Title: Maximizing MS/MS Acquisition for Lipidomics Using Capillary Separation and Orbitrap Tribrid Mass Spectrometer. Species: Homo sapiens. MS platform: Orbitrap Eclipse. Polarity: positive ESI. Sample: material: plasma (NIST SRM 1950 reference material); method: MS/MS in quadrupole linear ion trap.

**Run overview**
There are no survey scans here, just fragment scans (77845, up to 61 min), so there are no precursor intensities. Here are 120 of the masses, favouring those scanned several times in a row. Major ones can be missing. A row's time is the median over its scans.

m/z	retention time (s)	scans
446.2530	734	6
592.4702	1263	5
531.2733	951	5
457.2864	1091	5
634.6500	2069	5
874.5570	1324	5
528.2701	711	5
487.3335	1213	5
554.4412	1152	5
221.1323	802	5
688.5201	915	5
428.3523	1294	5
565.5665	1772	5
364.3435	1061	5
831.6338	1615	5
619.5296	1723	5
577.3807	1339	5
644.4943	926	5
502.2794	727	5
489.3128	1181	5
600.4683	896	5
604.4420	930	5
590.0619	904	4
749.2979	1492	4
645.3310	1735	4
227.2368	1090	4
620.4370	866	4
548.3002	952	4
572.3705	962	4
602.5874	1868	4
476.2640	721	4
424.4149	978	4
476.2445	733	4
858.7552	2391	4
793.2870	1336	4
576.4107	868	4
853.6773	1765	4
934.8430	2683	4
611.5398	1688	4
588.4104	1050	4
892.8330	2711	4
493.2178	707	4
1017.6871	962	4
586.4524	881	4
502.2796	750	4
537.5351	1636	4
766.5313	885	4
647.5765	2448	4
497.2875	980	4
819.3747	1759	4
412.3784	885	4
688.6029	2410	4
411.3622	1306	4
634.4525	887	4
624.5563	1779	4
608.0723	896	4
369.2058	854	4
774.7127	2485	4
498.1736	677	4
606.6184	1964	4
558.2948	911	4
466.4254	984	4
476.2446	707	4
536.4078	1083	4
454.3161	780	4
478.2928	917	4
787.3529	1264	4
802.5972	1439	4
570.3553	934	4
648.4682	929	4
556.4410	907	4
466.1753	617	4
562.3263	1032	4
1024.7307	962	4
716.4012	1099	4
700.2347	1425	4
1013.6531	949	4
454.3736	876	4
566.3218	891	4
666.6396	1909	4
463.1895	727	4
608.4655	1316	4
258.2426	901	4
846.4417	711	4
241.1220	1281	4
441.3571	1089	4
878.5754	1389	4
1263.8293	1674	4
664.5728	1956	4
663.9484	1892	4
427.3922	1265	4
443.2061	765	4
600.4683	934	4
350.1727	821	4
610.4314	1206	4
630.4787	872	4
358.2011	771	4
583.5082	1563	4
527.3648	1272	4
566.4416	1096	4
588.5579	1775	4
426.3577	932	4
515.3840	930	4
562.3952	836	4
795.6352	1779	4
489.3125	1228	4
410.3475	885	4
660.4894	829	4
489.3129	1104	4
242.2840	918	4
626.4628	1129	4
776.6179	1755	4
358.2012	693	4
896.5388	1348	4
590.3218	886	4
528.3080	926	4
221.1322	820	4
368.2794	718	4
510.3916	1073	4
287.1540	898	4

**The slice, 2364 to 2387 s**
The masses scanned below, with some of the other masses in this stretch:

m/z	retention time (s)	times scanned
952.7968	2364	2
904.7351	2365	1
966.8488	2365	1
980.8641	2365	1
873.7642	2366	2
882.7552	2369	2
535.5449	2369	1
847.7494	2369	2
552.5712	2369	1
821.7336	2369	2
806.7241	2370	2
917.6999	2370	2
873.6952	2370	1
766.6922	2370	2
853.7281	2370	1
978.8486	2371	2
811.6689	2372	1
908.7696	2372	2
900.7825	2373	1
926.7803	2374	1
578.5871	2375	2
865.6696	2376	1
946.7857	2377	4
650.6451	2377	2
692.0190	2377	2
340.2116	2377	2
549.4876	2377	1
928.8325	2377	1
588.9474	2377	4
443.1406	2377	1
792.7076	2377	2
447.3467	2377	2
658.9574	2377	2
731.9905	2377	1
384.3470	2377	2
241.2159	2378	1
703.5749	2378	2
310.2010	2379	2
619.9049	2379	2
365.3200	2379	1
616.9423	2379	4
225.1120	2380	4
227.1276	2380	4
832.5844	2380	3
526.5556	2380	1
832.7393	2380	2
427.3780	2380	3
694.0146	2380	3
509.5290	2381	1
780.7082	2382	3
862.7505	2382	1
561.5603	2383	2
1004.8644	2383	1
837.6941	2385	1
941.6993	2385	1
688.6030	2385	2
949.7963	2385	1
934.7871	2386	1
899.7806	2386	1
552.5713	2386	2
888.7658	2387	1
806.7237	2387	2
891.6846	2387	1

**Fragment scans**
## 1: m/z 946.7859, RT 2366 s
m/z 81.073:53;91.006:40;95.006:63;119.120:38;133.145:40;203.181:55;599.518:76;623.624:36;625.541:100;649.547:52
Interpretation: The ion is C61H104NO6+.

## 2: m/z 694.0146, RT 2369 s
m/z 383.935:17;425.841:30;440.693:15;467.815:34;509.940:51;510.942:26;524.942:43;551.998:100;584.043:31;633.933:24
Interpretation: Likely inorganic or metal-containing ion.

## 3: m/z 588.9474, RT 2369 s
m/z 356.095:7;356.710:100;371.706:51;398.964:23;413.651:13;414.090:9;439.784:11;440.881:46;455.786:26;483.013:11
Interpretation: Likely inorganic or metal-containing ion.

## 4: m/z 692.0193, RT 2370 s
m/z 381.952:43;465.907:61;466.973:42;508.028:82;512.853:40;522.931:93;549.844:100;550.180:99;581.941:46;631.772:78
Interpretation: Likely inorganic or metal-containing ion.

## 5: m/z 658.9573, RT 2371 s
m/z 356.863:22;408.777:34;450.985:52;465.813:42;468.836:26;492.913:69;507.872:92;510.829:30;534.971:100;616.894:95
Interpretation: Likely inorganic or metal-containing ion.

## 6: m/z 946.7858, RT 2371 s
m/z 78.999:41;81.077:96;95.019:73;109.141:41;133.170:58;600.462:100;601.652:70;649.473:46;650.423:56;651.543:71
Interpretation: The ion is C61H104NO6+. Much of the strong signal is not assigned to this ion.

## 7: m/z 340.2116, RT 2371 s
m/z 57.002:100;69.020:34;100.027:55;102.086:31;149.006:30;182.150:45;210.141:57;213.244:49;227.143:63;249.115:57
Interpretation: Ion formula probably C18H30NO5+.

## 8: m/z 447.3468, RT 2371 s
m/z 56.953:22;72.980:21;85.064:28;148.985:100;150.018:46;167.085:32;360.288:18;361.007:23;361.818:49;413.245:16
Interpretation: Ion formula probably C28H47O4+. Much of the strong signal is not assigned to this ion.

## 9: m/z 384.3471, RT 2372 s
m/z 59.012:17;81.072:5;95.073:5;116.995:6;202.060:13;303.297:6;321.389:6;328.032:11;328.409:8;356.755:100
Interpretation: Ion formula probably C23H46NO3+. Much of the strong signal is not assigned to this ion.

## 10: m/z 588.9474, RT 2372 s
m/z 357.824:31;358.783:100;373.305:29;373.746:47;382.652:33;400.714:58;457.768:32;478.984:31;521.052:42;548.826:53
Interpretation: Likely inorganic or metal-containing ion.

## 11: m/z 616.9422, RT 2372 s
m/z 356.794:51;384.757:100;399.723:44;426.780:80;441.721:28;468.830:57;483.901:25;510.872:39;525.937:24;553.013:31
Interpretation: Likely inorganic or metal-containing ion.

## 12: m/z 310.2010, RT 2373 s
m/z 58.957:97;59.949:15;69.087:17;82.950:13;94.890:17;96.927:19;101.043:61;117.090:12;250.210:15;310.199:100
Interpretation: Ion formula probably C17H28NO4+. Much of the strong signal is not assigned to this ion.

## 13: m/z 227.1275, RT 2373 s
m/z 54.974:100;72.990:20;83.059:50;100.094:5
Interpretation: Ion formula probably C12H19O4+. A better scan would help confirm this. Much of the strong signal is not assigned to this ion.

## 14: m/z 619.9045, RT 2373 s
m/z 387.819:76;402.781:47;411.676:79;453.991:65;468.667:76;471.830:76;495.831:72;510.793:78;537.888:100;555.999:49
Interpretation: Likely inorganic or metal-containing ion.

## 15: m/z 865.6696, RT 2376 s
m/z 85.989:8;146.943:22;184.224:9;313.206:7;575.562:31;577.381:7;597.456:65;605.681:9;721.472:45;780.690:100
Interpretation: Ion formula probably C53H94KO6+. Another ion of the same compound would help confirm this. Much of the strong signal is not assigned to this ion.

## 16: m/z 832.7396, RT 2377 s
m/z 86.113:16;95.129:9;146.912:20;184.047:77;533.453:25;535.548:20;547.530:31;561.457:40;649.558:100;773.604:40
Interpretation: Ion formula probably C52H98NO6+.

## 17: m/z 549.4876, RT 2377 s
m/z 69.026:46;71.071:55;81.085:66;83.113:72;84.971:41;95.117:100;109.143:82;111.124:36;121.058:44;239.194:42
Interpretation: Ion formula probably C35H65O4+.

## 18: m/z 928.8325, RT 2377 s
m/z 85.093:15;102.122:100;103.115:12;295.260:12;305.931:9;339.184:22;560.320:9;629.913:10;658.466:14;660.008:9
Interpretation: Ion formula probably C59H110NO6+. Much of the strong signal is not assigned to this ion.

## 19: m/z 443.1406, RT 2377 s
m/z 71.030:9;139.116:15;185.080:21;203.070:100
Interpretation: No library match. Formula candidates: C17H23N4O10+ 0.27.

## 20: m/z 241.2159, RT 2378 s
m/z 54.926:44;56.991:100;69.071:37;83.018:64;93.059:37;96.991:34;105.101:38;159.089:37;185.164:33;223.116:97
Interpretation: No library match. No confident formula.

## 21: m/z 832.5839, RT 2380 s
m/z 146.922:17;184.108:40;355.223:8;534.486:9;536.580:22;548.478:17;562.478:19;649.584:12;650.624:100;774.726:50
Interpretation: Tentatively the lipid PC 40:7 (C48H82NO8P, [M+H]+). A better scan would help confirm this.
Peak assignments: 650.624 C45H80NO+ | 548.478 C31H67NO4P+ | 534.486 C34H64NO3+ | 355.223 C16H36O6P+

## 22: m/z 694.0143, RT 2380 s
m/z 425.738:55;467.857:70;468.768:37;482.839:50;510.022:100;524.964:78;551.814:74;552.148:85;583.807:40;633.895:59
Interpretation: Likely inorganic or metal-containing ion.

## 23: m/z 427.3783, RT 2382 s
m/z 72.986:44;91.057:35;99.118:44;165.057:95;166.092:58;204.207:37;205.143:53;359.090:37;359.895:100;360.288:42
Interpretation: The ion is C26H51O4+. A better scan would help confirm this. Much of the strong signal is not assigned to this ion.

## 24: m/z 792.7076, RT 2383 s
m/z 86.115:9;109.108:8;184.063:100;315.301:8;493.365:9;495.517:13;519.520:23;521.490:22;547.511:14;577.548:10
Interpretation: Ion formula probably C49H94NO6+. Much of the strong signal is not assigned to this ion.

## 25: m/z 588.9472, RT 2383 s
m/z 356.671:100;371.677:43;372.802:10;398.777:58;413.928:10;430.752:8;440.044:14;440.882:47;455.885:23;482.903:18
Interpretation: Likely inorganic or metal-containing ion.

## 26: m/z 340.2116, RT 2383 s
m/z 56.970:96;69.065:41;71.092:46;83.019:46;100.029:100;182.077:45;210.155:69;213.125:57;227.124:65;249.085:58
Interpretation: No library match. No confident formula.

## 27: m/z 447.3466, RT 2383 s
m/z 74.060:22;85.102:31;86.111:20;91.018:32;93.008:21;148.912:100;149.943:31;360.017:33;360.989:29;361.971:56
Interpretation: Ion formula probably C28H47O4+. Much of the strong signal is not assigned to this ion.

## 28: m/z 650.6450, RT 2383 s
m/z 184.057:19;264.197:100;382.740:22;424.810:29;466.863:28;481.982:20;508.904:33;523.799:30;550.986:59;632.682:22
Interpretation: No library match. No confident formula.

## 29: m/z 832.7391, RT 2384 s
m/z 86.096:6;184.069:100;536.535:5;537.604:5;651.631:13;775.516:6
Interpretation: Ion formula probably C52H98NO6+. Much of the strong signal is not assigned to this ion.

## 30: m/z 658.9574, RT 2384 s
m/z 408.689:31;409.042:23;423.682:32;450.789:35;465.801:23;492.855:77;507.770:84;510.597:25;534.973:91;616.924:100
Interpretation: Likely inorganic or metal-containing ion.

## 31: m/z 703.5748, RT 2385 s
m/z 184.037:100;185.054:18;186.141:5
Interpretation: Ion formula probably C39H80N2O6P+.
Peak assignments: 184.037 C4H11NO5P+

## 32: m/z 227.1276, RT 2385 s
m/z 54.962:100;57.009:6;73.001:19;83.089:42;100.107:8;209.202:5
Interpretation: The ion is C12H19O4+. A better scan would help confirm this. Much of the strong signal is not assigned to this ion.

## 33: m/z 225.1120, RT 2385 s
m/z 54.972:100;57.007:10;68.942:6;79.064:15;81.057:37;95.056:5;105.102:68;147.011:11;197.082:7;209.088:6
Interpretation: The ion is C12H17O4+. A better scan would help confirm this.

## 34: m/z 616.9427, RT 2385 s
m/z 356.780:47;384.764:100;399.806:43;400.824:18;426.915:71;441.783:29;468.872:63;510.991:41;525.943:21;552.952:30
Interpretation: Likely inorganic or metal-containing ion.

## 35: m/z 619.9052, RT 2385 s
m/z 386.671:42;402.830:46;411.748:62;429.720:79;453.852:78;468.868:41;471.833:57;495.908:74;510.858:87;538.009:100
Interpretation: Likely inorganic or metal-containing ion.

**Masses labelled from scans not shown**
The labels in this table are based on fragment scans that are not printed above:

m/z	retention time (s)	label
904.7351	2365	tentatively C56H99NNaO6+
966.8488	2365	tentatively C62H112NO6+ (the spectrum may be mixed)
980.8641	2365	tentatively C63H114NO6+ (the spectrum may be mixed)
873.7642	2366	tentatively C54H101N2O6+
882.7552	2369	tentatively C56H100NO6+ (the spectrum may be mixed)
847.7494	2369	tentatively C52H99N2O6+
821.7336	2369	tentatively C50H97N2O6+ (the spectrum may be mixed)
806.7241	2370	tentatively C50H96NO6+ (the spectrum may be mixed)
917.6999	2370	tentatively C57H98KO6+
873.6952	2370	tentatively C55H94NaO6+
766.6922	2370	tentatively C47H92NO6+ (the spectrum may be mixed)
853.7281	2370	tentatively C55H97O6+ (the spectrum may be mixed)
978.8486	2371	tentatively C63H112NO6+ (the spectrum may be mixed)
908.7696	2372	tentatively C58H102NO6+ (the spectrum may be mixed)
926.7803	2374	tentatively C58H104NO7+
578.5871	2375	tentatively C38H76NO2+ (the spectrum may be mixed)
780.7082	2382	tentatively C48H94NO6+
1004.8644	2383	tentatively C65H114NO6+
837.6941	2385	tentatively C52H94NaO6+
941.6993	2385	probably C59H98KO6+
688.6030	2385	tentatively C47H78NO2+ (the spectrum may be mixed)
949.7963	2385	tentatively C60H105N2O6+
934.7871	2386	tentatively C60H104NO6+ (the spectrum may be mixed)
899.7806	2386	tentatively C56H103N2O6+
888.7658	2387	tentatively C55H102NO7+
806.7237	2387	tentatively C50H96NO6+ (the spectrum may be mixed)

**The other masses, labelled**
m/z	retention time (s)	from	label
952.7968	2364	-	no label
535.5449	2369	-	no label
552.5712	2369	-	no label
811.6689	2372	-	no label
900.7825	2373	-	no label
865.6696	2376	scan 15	tentatively C53H94KO6+ (the spectrum may be mixed)
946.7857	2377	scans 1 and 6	probably C61H104NO6+
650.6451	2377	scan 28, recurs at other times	no label (perhaps background, or a peak's tail)
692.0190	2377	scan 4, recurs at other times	probably an inorganic or metal-containing ion (perhaps background, or a peak's tail)
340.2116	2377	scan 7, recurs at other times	tentatively C18H30NO5+ (perhaps background, or a peak's tail)
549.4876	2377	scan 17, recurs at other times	tentatively C35H65O4+ (perhaps background, or a peak's tail)
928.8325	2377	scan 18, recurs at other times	tentatively C59H110NO6+ (the spectrum may be mixed) (perhaps background, or a peak's tail)
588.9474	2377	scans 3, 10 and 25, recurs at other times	probably an inorganic or metal-containing ion (perhaps background, or a peak's tail)
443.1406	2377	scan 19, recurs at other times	no label (perhaps background, or a peak's tail)
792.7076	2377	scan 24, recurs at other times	tentatively C49H94NO6+ (the spectrum may be mixed) (perhaps background, or a peak's tail)
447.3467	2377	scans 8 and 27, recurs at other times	tentatively C28H47O4+ (the spectrum may be mixed) (perhaps background, or a peak's tail)
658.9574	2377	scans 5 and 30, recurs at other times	probably an inorganic or metal-containing ion (perhaps background, or a peak's tail)
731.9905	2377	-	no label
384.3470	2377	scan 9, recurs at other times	tentatively C23H46NO3+ (the spectrum may be mixed) (perhaps background, or a peak's tail)
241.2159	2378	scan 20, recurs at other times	no label (perhaps background, or a peak's tail)
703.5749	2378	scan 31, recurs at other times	tentatively C39H80N2O6P+ (perhaps background, or a peak's tail)
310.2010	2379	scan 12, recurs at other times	tentatively C17H28NO4+ (the spectrum may be mixed) (perhaps background, or a peak's tail)
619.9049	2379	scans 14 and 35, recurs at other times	probably an inorganic or metal-containing ion (perhaps background, or a peak's tail)
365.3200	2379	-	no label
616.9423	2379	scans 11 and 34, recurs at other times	probably an inorganic or metal-containing ion (perhaps background, or a peak's tail)
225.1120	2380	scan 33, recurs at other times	probably C12H17O4+ (perhaps background, or a peak's tail)
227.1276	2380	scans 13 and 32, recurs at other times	tentatively C12H19O4+ (the spectrum may be mixed) (perhaps background, or a peak's tail)
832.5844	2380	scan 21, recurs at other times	tentatively PC 40:7, C48H82NO8P [M+H]+ (perhaps background, or a peak's tail)
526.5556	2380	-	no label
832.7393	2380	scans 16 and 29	tentatively C52H98NO6+
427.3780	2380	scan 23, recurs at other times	probably C26H51O4+ (the spectrum may be mixed) (perhaps background, or a peak's tail)
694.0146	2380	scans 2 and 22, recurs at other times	probably an inorganic or metal-containing ion (perhaps background, or a peak's tail)
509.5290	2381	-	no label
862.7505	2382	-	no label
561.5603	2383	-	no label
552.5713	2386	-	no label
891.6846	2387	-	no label